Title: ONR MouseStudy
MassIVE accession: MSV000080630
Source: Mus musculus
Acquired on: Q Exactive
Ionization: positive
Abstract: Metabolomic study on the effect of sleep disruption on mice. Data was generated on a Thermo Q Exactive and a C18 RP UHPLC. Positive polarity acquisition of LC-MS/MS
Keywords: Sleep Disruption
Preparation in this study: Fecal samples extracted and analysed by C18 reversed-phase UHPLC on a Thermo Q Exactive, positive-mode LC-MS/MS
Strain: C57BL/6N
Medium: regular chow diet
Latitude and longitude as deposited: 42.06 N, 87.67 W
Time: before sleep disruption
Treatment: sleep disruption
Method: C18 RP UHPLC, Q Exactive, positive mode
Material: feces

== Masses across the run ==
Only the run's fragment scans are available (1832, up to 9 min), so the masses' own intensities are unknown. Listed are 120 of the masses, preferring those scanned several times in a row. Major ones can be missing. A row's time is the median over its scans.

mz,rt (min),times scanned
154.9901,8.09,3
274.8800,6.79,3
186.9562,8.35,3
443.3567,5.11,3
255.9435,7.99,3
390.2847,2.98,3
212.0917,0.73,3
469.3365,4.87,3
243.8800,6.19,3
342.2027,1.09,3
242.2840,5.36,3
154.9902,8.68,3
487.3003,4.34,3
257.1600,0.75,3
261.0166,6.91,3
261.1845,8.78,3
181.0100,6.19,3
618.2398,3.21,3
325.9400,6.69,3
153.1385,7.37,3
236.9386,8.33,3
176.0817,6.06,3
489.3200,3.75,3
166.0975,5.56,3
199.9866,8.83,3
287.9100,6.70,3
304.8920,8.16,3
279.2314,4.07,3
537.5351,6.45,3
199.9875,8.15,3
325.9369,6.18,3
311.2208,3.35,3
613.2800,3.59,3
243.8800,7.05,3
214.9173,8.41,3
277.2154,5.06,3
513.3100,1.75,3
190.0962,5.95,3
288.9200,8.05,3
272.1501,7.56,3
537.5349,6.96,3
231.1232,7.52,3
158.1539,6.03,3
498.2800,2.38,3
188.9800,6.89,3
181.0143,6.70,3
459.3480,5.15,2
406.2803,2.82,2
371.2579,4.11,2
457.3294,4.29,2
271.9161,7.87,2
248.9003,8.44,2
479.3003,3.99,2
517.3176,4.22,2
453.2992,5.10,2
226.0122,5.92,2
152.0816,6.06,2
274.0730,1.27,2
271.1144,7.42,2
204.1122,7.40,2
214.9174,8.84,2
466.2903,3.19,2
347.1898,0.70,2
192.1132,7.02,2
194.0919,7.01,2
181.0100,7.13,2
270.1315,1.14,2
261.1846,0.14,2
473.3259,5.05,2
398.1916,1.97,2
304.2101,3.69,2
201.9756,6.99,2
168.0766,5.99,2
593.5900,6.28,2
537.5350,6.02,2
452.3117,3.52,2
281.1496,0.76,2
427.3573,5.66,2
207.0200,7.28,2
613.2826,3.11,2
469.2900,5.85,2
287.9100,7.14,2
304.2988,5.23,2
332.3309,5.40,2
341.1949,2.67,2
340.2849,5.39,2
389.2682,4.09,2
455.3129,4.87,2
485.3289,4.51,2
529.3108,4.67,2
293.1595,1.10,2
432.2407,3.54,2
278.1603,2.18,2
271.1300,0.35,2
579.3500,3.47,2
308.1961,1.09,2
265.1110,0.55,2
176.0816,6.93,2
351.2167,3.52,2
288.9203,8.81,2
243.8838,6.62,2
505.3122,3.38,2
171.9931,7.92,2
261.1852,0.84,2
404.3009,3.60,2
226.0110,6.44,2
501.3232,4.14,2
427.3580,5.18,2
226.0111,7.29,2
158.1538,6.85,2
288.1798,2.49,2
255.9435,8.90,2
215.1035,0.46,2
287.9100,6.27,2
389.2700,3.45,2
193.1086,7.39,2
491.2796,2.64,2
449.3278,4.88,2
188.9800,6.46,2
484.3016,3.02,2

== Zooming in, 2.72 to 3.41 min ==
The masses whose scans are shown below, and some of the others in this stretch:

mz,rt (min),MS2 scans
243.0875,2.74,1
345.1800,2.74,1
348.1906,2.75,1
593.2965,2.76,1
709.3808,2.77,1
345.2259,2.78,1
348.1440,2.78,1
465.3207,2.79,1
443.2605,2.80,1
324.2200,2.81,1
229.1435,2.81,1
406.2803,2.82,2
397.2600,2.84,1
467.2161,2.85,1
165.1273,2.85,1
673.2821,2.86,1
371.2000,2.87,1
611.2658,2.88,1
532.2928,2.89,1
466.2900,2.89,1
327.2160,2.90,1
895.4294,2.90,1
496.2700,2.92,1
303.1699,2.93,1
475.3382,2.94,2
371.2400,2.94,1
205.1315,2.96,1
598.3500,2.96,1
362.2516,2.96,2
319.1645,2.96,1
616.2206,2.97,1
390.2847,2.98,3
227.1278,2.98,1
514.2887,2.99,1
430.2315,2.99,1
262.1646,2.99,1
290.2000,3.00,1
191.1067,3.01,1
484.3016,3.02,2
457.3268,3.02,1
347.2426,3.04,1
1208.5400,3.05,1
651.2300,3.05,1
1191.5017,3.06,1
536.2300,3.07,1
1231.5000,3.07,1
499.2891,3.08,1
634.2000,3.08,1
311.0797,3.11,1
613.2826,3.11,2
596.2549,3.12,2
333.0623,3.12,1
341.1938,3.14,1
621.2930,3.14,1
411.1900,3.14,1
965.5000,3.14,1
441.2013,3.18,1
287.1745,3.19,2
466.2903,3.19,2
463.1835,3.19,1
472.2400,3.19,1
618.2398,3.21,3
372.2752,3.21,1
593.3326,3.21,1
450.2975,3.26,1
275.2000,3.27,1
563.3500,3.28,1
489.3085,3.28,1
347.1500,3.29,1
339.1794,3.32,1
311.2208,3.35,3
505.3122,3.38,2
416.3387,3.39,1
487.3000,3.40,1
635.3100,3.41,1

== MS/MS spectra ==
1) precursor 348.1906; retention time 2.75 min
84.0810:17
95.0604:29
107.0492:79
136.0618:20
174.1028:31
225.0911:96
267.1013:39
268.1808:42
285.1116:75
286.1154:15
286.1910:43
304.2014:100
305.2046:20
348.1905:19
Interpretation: Precursor loses CO2 to 304.2014. Tentative formulas, best first: C18H26N3O4+ 0.73. The first would be C18H25N3O4 as [M+H]+. If C18H26N3O4+: assigned ions: 304.2014 C17H26N3O2+, 286.1910 C17H24N3O+, 268.1808 C17H22N3+, 225.0911 C15H13O2+, 174.1028 C10H12N3+, 107.0492 C7H7O+, 95.0604 C5H7N2+, 84.0810 C5H10N+. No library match.

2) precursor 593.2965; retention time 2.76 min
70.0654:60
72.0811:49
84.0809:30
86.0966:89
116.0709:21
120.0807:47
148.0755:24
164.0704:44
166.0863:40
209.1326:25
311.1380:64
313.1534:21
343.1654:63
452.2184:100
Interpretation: By mass alone: 120.0807 C8H10N+, 116.0709 C5H10NO2+, 86.0966 C5H12N+, 84.0809 C5H10N+, 72.0811 C4H10N+, 70.0654 C4H8N+. No formula scored well. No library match.

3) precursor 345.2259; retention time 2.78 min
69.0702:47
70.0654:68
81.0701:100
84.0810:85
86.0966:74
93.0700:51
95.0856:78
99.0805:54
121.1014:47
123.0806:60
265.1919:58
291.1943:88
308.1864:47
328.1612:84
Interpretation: Precursor loses 3 H2O to 291.1943. By mass alone: 95.0856 C7H11+, 93.0700 C7H9+, 86.0966 C5H12N+, 84.0810 C5H10N+, 81.0701 C6H9+, 70.0654 C4H8N+, 69.0702 C5H9+. No formula scored well. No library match.

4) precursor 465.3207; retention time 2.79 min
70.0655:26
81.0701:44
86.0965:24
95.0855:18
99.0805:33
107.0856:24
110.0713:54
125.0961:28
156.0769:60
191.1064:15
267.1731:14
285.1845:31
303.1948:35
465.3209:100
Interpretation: By mass alone: 107.0856 C8H11+, 95.0855 C7H11+, 86.0965 C5H12N+, 81.0701 C6H9+, 70.0655 C4H8N+. No formula scored well. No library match.

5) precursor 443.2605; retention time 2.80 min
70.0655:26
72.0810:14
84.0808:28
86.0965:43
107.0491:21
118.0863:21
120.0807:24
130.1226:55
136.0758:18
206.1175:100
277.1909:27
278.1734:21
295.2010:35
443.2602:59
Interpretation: By mass alone: 120.0807 C8H10N+, 118.0863 C5H12NO2+, 86.0965 C5H12N+, 84.0808 C5H10N+, 72.0810 C4H10N+, 70.0655 C4H8N+. No formula scored well. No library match.

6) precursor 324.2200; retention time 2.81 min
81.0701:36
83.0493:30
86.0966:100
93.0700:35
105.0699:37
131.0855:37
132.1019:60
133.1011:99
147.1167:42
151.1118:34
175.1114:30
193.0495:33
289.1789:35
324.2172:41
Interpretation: By mass alone: 147.1167 C11H15+, 133.1011 C10H13+, 131.0855 C10H11+, 105.0699 C8H9+, 93.0700 C7H9+, 86.0966 C5H12N+, 81.0701 C6H9+. Tentative formulas, best first: C15H34NO4S+ 0.23. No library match.

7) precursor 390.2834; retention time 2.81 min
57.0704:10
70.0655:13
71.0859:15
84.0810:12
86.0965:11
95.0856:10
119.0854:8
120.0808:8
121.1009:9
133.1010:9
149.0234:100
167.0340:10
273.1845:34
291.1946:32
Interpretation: Best ion formula, uncertain: C20H40NO6+. This scan alone may not settle the call.
Fragment ions: 57.0704: C4H9+ | 70.0655: C4H8N+ | 71.0859: C5H11+ | 84.0810: C5H10N+ | 86.0965: C5H12N+ | 95.0856: C7H11+ | 119.0854: C9H11+ | 120.0808: C8H10N+ | 133.1010: C10H13+ | 149.0234: C8H5O3+ | 167.0340: C8H7O4+ | 273.1845: C18H25O2+ | 291.1946: C18H27O3+

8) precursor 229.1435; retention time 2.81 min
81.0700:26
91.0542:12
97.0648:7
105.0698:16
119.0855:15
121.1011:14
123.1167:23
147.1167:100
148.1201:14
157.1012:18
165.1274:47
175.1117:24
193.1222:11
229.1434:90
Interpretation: The ion is C12H21O4+.
Fragment ions: 81.0700: C6H9+ (C6H12O4 lost) | 91.0542: C7H7+ | 97.0648: C6H9O+ (C6H12O3 lost) | 105.0698: C8H9+ | 119.0855: C9H11+ | 123.1167: C9H15+ (C3H6O4 lost) | 147.1167: C11H15+ | 157.1012: C12H13+ | 165.1274: C11H17O+ (CH2O2 + H2O lost) | 175.1117: C12H15O+ (3 H2O lost) | 193.1222: C12H17O2+ (2 H2O lost) | 229.1434: C12H21O4+ precursor

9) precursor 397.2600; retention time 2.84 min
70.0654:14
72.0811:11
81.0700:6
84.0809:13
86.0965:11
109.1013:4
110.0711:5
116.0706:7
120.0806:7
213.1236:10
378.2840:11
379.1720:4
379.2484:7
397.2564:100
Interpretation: Precursor loses H2O to 379.2484. By mass alone: 120.0806 C8H10N+, 116.0706 C5H10NO2+, 109.1013 C8H13+, 86.0965 C5H12N+, 84.0809 C5H10N+, 81.0700 C6H9+, 72.0811 C4H10N+, 70.0654 C4H8N+. Tentative formulas, best first: C23H33N4O2+ 0.30. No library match.

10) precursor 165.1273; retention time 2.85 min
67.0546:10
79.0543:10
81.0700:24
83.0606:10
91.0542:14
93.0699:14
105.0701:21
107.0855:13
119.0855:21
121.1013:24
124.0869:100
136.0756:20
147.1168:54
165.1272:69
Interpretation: The ion is C11H17O+. Possibly formed in the source.
Fragment ions: 67.0546: C5H7+ (C6H10O lost) | 79.0543: C6H7+ (C5H10O lost) | 81.0700: C6H9+ (C5H8O lost) | 91.0542: C7H7+ (C4H10O lost) | 93.0699: C7H9+ (C4H8O lost) | 105.0701: C8H9+ (C3H8O lost) | 107.0855: C8H11+ (C3H6O lost) | 119.0855: C9H11+ (C2H6O lost) | 147.1168: C11H15+ (H2O lost) | 165.1272: C11H17O+ precursor

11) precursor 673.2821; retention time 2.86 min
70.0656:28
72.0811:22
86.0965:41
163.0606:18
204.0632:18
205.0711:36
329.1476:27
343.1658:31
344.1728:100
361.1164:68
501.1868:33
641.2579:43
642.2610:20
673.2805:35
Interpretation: Precursor loses CH4O to 641.2579. By mass alone: 86.0965 C5H12N+, 72.0811 C4H10N+, 70.0656 C4H8N+. No formula scored well. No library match.

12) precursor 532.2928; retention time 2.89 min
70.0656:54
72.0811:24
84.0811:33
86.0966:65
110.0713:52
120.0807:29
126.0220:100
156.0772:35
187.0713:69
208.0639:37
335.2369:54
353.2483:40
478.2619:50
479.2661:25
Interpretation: Ion C26H46NO8S+, likely [M+H]+ of C26H45NO8S; structure open. Likely class: Steroids and steroid derivatives.
Ranked candidates for C26H45NO8S [M+H]+: CC(CCC(=O)NCCS(=O)(=O)O)C1CCC2(O)C3C(O)CC4CC(O)CC(O)C4(C)C3CCC12C: 0.04 | CC(CCC(=O)NCCS(=O)(=O)O)C1CCC2C3C(O)C(O)C4CC(O)CCC4(C)C3CC(O)C12C (in silico): 0.03 | CC(CCC(=O)NCCS(=O)(=O)O)C1C(O)CC2C3C(O)C(O)C4CC(O)CCC4(C)C3CCC21C (in silico): 0.03 | other: 0.90
Fragment ions: 70.0656: C4H8N+ | 72.0811: C4H10N+ | 84.0811: C5H10N+ | 86.0966: C5H12N+ | 120.0807: C8H10N+ | 126.0220: C2H8NO3S+ | 208.0639: C7H14NO4S+ | 335.2369: C24H31O+ | 353.2483: C24H33O2+ | 478.2619: C26H40NO5S+ (3 H2O lost) | 479.2661: C23H43O8S+ (C3H3N lost)

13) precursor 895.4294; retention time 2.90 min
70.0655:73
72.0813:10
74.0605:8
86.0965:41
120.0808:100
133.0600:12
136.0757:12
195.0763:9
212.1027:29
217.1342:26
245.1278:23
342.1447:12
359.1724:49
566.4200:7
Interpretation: Ion C42H59N10O12+, likely [M+H]+ of C42H58N10O12; structure open.
Fragment ions: 70.0655: C4H8N+ | 72.0813: C4H10N+ | 74.0605: C3H8NO+ | 86.0965: C5H12N+ | 120.0808: C8H10N+ | 133.0600: C4H9N2O3+ | 136.0757: C8H10NO+ | 195.0763: C9H11N2O3+ | 212.1027: C9H14N3O3+ | 217.1342: C13H17N2O+ | 245.1278: C14H17N2O2+

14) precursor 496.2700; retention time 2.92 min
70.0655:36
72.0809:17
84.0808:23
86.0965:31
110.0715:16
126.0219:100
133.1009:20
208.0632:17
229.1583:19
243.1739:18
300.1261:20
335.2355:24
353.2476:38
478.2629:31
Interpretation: Elutes with scan 12, and the two masses fit one molecule, C26H45NO8S, as [M+H]+ there and [M+H-2H2O]+ here. So this ion is probably C26H42NO6S+.
Fragment ions: 70.0655: C4H8N+ | 72.0809: C4H10N+ | 84.0808: C5H10N+ | 86.0965: C5H12N+ | 126.0219: C2H8NO3S+ | 133.1009: C10H13+ | 208.0632: C7H14NO4S+ | 229.1583: C16H21O+ | 243.1739: C17H23O+ | 300.1261: C14H22NO4S+ (C12H20O2 lost) | 335.2355: C24H31O+ | 353.2476: C24H33O2+ | 478.2629: C26H40NO5S+ (H2O lost)

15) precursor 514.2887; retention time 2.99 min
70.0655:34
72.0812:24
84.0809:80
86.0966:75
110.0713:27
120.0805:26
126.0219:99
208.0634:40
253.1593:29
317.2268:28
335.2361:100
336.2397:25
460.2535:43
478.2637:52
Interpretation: By mass alone: 120.0805 C8H10N+, 86.0966 C5H12N+, 84.0809 C5H10N+, 72.0812 C4H10N+, 70.0655 C4H8N+. No formula scored well. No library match.

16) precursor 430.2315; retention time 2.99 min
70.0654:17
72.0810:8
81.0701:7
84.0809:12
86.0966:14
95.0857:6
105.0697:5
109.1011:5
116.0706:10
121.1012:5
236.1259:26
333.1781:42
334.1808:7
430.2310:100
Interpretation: By mass alone: 116.0706 C5H10NO2+, 109.1011 C8H13+, 105.0697 C8H9+, 95.0857 C7H11+, 86.0966 C5H12N+, 84.0809 C5H10N+, 81.0701 C6H9+, 72.0810 C4H10N+, 70.0654 C4H8N+. No formula scored well. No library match.

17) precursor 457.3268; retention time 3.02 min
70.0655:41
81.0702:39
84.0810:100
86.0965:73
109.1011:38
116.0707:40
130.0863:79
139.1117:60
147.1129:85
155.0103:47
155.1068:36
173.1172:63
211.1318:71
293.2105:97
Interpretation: Best ion formula, uncertain: C24H45N2O6+.
Fragment ions: 70.0655: C4H8N+ | 81.0702: C6H9+ | 84.0810: C5H10N+ | 86.0965: C5H12N+ | 109.1011: C8H13+ | 116.0707: C5H10NO2+ | 130.0863: C6H12NO2+ | 139.1117: C9H15O+ | 147.1129: C6H15N2O2+ | 155.1068: C9H15O2+ | 173.1172: C9H17O3+ | 211.1318: C12H19O3+ | 293.2105: C18H29O3+ (C6H16N2O3 lost)

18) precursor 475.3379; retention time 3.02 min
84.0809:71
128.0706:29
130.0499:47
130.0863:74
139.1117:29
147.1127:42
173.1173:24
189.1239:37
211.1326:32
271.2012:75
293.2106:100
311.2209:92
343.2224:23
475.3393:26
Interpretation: Best ion formula, uncertain: C24H47N2O7+.
Fragment ions: 84.0809: C5H10N+ | 128.0706: C6H10NO2+ | 130.0499: C5H8NO3+ | 130.0863: C6H12NO2+ | 139.1117: C9H15O+ | 147.1127: C6H15N2O2+ | 173.1173: C9H17O3+ | 189.1239: C8H17N2O3+ | 211.1326: C12H19O3+ | 271.2012: C14H27N2O3+ | 311.2209: C18H31O4+ (C6H16N2O3 lost) | 343.2224: C17H31N2O5+ (C7H16O2 lost) | 475.3393: C24H47N2O7+ precursor

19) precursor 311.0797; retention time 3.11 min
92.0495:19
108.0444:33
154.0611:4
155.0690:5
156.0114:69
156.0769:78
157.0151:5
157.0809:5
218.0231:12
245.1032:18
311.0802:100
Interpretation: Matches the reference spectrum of Sulfadimethoxine. Formula C12H14N4O4S, ion [M+H]+, structure COc1nc(NS(=O)(=O)c2ccc(N)cc2)cc(OC)n1. Could also be Sulfadoxine (COc1ncnc(NS(=O)(=O)c2ccc(N)cc2)c1OC). Belongs to Benzenoids > Benzene and substituted derivatives.
Fragment ions: 92.0495: C6H6N+ | 108.0444: C6H6NO+ | 154.0611: C6H8N3O2+ (C6H7NO2S lost) | 156.0114: C6H6NO2S+ (C6H9N3O2 lost) | 156.0769: C6H10N3O2+ (C6H5NO2S lost) | 218.0231: C6H8N3O4S+ (C6H7N lost) | 245.1032: C12H13N4O2+ (H2O2S lost) | 311.0802: C12H15N4O4S+ precursor

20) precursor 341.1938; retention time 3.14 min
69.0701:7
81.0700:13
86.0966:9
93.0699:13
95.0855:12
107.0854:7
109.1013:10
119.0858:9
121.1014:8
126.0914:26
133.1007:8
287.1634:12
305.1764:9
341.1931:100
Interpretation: Precursor loses 3 H2O to 287.1634. By mass alone: 133.1007 C10H13+, 119.0858 C9H11+, 109.1013 C8H13+, 107.0854 C8H11+, 95.0855 C7H11+, 93.0699 C7H9+, 86.0966 C5H12N+, 81.0700 C6H9+, 69.0701 C5H9+. No formula scored well. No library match.

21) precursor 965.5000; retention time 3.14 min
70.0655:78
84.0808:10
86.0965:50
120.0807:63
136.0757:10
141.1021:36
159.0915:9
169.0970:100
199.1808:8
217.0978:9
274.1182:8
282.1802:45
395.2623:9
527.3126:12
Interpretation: By mass alone: 159.0915 C10H11N2+, 120.0807 C8H10N+, 86.0965 C5H12N+, 84.0808 C5H10N+, 70.0655 C4H8N+. No formula scored well. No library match.

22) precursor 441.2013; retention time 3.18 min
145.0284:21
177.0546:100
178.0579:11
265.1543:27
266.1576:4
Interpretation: [M+H]+ of Diferuloyl putrescine (C24H28N2O6); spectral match. COc1cc(C=CC(=O)NCCCCNC(=O)C=Cc2ccc(O)c(OC)c2)ccc1O No standard was run, so an isomer is possible. (Benzenoids / Phenols).
Fragment ions: 145.0284: C9H5O2+ | 177.0546: C10H9O3+ feruloyl acylium | 265.1543: C14H21N2O3+ (piece *NCCCCNC(=O)C=Cc1ccc(O)c(OC)c1)

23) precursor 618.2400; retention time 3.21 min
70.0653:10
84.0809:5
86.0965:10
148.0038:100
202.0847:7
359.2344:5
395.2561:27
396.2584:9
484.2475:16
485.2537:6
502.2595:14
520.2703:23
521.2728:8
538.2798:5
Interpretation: [M+Na]+ of C26H45NO10S2; a weak lead is 3-Sulfocholyltaurine, CC(CCC(=O)NCCS(=O)(=O)O)C1CCC2C3C(O)CC4CC(OS(=O)(=O)O)CCC4(C)C3CC(O)C12C or something close to it. Likely class: Steroids and steroid derivatives.
Ranked candidates for C26H45NO10S2 [M+Na]+: 3-Sulfocholyltaurine, CC(CCC(=O)NCCS(=O)(=O)O)C1CCC2C3C(O)CC4CC(OS(=O)(=O)O)CCC4(C)C3CC(O)C12C: 0.14 | CC(CCC(=O)NCCS(=O)(=O)O)C1CCC2C3C(OS(=O)(=O)O)CC4CC(O)CCC4(C)C3CC(O)C12C: 0.09 | CC(CCC(=O)NCCS(=O)(=O)O)C1CCC2C3C(OS(=O)(=O)O)C(O)C4CC(O)CCC4(C)C3CCC12C: 0.07 | other: 0.70
Fragment ions: 70.0653: C4H8N+ | 84.0809: C5H10N+ | 86.0965: C5H12N+ | 202.0847: C10H13NNaO2+ | 520.2703: C26H43NNaO6S+ (H2O4S lost) | 538.2798: C26H45NNaO7S+ (SO3 lost)

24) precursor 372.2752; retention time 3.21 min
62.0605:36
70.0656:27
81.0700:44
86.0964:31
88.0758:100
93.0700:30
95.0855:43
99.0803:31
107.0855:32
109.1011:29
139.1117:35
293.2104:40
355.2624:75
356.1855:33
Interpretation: Best ion formula, uncertain: C20H38NO5+. The call may need more than this one scan.
Fragment ions: 62.0605: C2H8NO+ | 70.0656: C4H8N+ | 81.0700: C6H9+ | 86.0964: C5H12N+ | 88.0758: C4H10NO+ | 93.0700: C7H9+ | 95.0855: C7H11+ | 99.0803: C6H11O+ | 107.0855: C8H11+ | 109.1011: C8H13+ | 139.1117: C9H15O+ | 293.2104: C18H29O3+

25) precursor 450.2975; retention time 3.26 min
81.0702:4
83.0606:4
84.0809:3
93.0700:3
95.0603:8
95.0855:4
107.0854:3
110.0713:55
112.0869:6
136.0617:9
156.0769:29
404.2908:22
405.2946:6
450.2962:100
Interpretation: Ion C24H40N3O5+, likely [M+H]+ of C24H39N3O5; structure open. Likely class: Carboxylic acids and derivatives.
Fragment ions: 81.0702: C6H9+ | 83.0606: C4H7N2+ | 84.0809: C5H10N+ | 93.0700: C7H9+ | 95.0603: C5H7N2+ | 95.0855: C7H11+ | 107.0854: C8H11+ | 110.0713: C5H8N3+ | 112.0869: C5H10N3+ | 156.0769: C6H10N3O2+ | 404.2908: C23H38N3O3+ (CH2O2 lost) | 450.2962: C24H40N3O5+ precursor

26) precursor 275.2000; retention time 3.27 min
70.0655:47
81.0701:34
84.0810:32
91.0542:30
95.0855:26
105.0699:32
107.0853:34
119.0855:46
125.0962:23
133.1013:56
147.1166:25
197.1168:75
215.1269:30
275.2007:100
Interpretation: By mass alone: 147.1166 C11H15+, 133.1013 C10H13+, 119.0855 C9H11+, 107.0853 C8H11+, 105.0699 C8H9+, 95.0855 C7H11+, 91.0542 C7H7+, 84.0810 C5H10N+, 81.0701 C6H9+, 70.0655 C4H8N+. No formula scored well. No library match.

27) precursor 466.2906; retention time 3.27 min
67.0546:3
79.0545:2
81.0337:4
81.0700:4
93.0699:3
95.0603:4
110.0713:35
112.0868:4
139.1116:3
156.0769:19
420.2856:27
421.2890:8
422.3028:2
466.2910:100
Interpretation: Best ion formula, uncertain: C24H40N3O6+.
Fragment ions: 67.0546: C5H7+ | 79.0545: C6H7+ | 81.0337: C5H5O+ | 81.0700: C6H9+ | 93.0699: C7H9+ | 95.0603: C5H7N2+ | 110.0713: C5H8N3+ | 112.0868: C5H10N3+ | 139.1116: C9H15O+ | 156.0769: C6H10N3O2+ | 420.2856: C23H38N3O4+ (CH2O2 lost) | 422.3028: C23H40N3O4+ (CO2 lost) | 466.2910: C24H40N3O6+ precursor

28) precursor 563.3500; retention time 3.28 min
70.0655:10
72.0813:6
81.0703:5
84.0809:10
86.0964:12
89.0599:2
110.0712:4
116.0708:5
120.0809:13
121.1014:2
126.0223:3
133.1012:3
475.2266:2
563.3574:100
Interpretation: By mass alone: 133.1012 C10H13+, 120.0809 C8H10N+, 116.0708 C5H10NO2+, 89.0599 C4H9O2+, 86.0964 C5H12N+, 84.0809 C5H10N+, 81.0703 C6H9+, 72.0813 C4H10N+, 70.0655 C4H8N+. Tentative formulas, best first: C31H51N2O5S+ 0.10. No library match.

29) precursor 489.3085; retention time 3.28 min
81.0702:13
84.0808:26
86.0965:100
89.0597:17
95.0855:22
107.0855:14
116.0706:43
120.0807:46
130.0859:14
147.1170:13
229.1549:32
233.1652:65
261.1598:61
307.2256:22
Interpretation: Ion C26H41N4O5+, likely [M+H]+ of C26H40N4O5; structure open. This scan alone may not settle the call.
Fragment ions: 81.0702: C6H9+ | 84.0808: C5H10N+ | 86.0965: C5H12N+ | 95.0855: C7H11+ | 107.0855: C8H11+ | 116.0706: C5H10NO2+ | 120.0807: C8H10N+ | 130.0859: C6H12NO2+ | 147.1170: C11H15+ | 229.1549: C11H21N2O3+ | 233.1652: C14H21N2O+ | 261.1598: C15H21N2O2+

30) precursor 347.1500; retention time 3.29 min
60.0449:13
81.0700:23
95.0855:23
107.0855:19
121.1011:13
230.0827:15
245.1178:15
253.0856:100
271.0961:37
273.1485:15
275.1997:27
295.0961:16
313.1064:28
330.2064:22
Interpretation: Precursor loses C2H2O3 to 273.1485. By mass alone: 107.0855 C8H11+, 95.0855 C7H11+, 81.0700 C6H9+, 60.0449 C2H6NO+. Tentative formulas, best first: C20H19N4O2+ 0.48. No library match.

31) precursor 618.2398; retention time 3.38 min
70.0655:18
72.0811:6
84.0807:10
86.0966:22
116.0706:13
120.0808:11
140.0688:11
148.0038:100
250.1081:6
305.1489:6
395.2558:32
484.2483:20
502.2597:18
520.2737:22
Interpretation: [M+Na]+ of C26H45NO10S2; a weak lead is 3-Sulfocholyltaurine, CC(CCC(=O)NCCS(=O)(=O)O)C1CCC2C3C(O)CC4CC(OS(=O)(=O)O)CCC4(C)C3CC(O)C12C or something close to it. Likely class: Steroids and steroid derivatives.
Ranked candidates for C26H45NO10S2 [M+Na]+: 3-Sulfocholyltaurine, CC(CCC(=O)NCCS(=O)(=O)O)C1CCC2C3C(O)CC4CC(OS(=O)(=O)O)CCC4(C)C3CC(O)C12C: 0.13 | CC(CCC(=O)NCCS(=O)(=O)O)C1CCC2C3C(OS(=O)(=O)O)CC4CC(O)CCC4(C)C3CC(O)C12C: 0.09 | CC(CCC(=O)NCCS(=O)(=O)O)C1CCC2C3C(OS(=O)(=O)O)C(O)C4CC(O)CCC4(C)C3CCC12C: 0.07 | other: 0.71
Fragment ions: 70.0655: C4H8N+ | 72.0811: C4H10N+ | 84.0807: C5H10N+ | 86.0966: C5H12N+ | 116.0706: C5H10NO2+ | 120.0808: C8H10N+ | 140.0688: C5H11NNaO2+ | 250.1081: C13H16NO4+ | 520.2737: C26H43NNaO6S+ (H2O4S lost)

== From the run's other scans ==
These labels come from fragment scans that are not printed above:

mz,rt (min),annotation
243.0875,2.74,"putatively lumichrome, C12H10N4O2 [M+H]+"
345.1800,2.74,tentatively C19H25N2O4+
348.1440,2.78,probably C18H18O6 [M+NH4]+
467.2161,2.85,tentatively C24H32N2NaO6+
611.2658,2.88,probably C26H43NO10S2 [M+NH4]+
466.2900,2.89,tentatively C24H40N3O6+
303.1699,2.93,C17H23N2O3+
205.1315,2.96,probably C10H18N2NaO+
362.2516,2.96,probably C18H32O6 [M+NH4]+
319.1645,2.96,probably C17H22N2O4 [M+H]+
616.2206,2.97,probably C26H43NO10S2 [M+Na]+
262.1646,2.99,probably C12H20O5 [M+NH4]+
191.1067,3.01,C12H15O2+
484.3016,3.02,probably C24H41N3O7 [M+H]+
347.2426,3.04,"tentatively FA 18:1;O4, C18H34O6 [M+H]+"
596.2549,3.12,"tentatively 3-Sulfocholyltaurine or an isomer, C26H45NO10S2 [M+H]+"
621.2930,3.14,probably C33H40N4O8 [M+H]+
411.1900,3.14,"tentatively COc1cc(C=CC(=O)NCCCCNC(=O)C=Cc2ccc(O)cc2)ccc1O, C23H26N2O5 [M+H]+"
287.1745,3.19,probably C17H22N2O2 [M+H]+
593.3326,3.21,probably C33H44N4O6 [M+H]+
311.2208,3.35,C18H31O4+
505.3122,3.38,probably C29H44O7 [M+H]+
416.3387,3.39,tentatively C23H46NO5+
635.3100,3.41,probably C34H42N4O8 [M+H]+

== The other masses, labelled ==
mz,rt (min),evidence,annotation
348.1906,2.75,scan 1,unlabelled
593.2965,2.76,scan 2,unlabelled
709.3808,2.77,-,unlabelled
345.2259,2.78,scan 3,unlabelled
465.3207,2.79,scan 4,unlabelled
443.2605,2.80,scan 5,unlabelled
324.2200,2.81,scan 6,unlabelled
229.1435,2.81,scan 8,C12H21O4+
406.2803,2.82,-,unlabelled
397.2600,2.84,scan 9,unlabelled
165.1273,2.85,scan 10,C11H17O+
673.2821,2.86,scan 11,unlabelled
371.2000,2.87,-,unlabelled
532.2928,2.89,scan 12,probably C26H45NO8S [M+H]+
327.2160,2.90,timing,probably [M+H-H2O]+ of the molecule that gives 362.2516 (C18H32O6)
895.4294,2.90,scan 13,probably C42H58N10O12 [M+H]+
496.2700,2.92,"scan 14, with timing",probably [M+H-2H2O]+ of the molecule that gives 532.2928 (C26H45NO8S)
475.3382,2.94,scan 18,tentatively C24H47N2O7+
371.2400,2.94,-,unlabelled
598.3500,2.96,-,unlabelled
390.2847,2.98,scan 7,tentatively C20H40NO6+
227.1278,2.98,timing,probably [M+H-H2O]+ of the molecule that gives 262.1646 (C12H20O5)
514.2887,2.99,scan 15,unlabelled
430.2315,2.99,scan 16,unlabelled
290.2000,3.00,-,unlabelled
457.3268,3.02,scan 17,tentatively C24H45N2O6+
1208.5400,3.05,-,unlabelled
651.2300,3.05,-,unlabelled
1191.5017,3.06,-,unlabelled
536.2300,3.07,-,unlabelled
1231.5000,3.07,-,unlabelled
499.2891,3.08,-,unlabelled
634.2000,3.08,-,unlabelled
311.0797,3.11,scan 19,"putatively Sulfadimethoxine or an isomer, C12H14N4O4S [M+H]+, often an added standard"
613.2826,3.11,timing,probably [M+NH4]+ of the molecule that gives 596.2549 (tentatively 3-Sulfocholyltaurine or an isomer)
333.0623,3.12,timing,"probably [M+Na]+ of the molecule that gives 311.0797 (putatively Sulfadimethoxine or an isomer), often an added standard"
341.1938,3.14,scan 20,unlabelled
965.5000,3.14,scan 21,unlabelled
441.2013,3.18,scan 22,"putatively Diferuloyl putrescine, C24H28N2O6 [M+H]+"
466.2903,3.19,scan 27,tentatively C24H40N3O6+
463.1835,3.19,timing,probably [M+Na]+ of the molecule that gives 441.2013 (putatively Diferuloyl putrescine)
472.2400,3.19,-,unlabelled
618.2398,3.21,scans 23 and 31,"tentatively 3-Sulfocholyltaurine or an isomer, C26H45NO10S2 [M+Na]+"
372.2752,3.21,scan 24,tentatively C20H38NO5+
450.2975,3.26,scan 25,probably C24H39N3O5 [M+H]+
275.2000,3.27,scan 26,unlabelled
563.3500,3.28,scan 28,unlabelled
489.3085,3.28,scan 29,probably C26H40N4O5 [M+H]+
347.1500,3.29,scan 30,unlabelled
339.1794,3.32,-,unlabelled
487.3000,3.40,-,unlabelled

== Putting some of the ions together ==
- At 2.89 min, 2 masses probably come from one molecule, C26H45NO8S: 532.2928 [M+H]+ and 496.2700 [M+H-2H2O]+.
- At 2.96 min, 2 masses probably come from one molecule, C18H32O6: 362.2516 [M+NH4]+ and 327.2160 [M+H-H2O]+.
- At 2.99 min, 2 masses probably come from one molecule, C12H20O5: 262.1646 [M+NH4]+ and 227.1278 [M+H-H2O]+.
- At 3.11 min, 2 masses probably come from one molecule, putatively Sulfadimethoxine or an isomer (C12H14N4O4S), often an added standard: 311.0797 [M+H]+ and 333.0623 [M+Na]+.
- At 3.12 min, 2 masses probably come from one molecule, tentatively 3-Sulfocholyltaurine or an isomer (C26H45NO10S2): 596.2549 [M+H]+ and 613.2826 [M+NH4]+.
- At 3.18 min, 2 masses probably come from one molecule, putatively Diferuloyl putrescine (C24H28N2O6): 441.2013 [M+H]+ and 463.1835 [M+Na]+.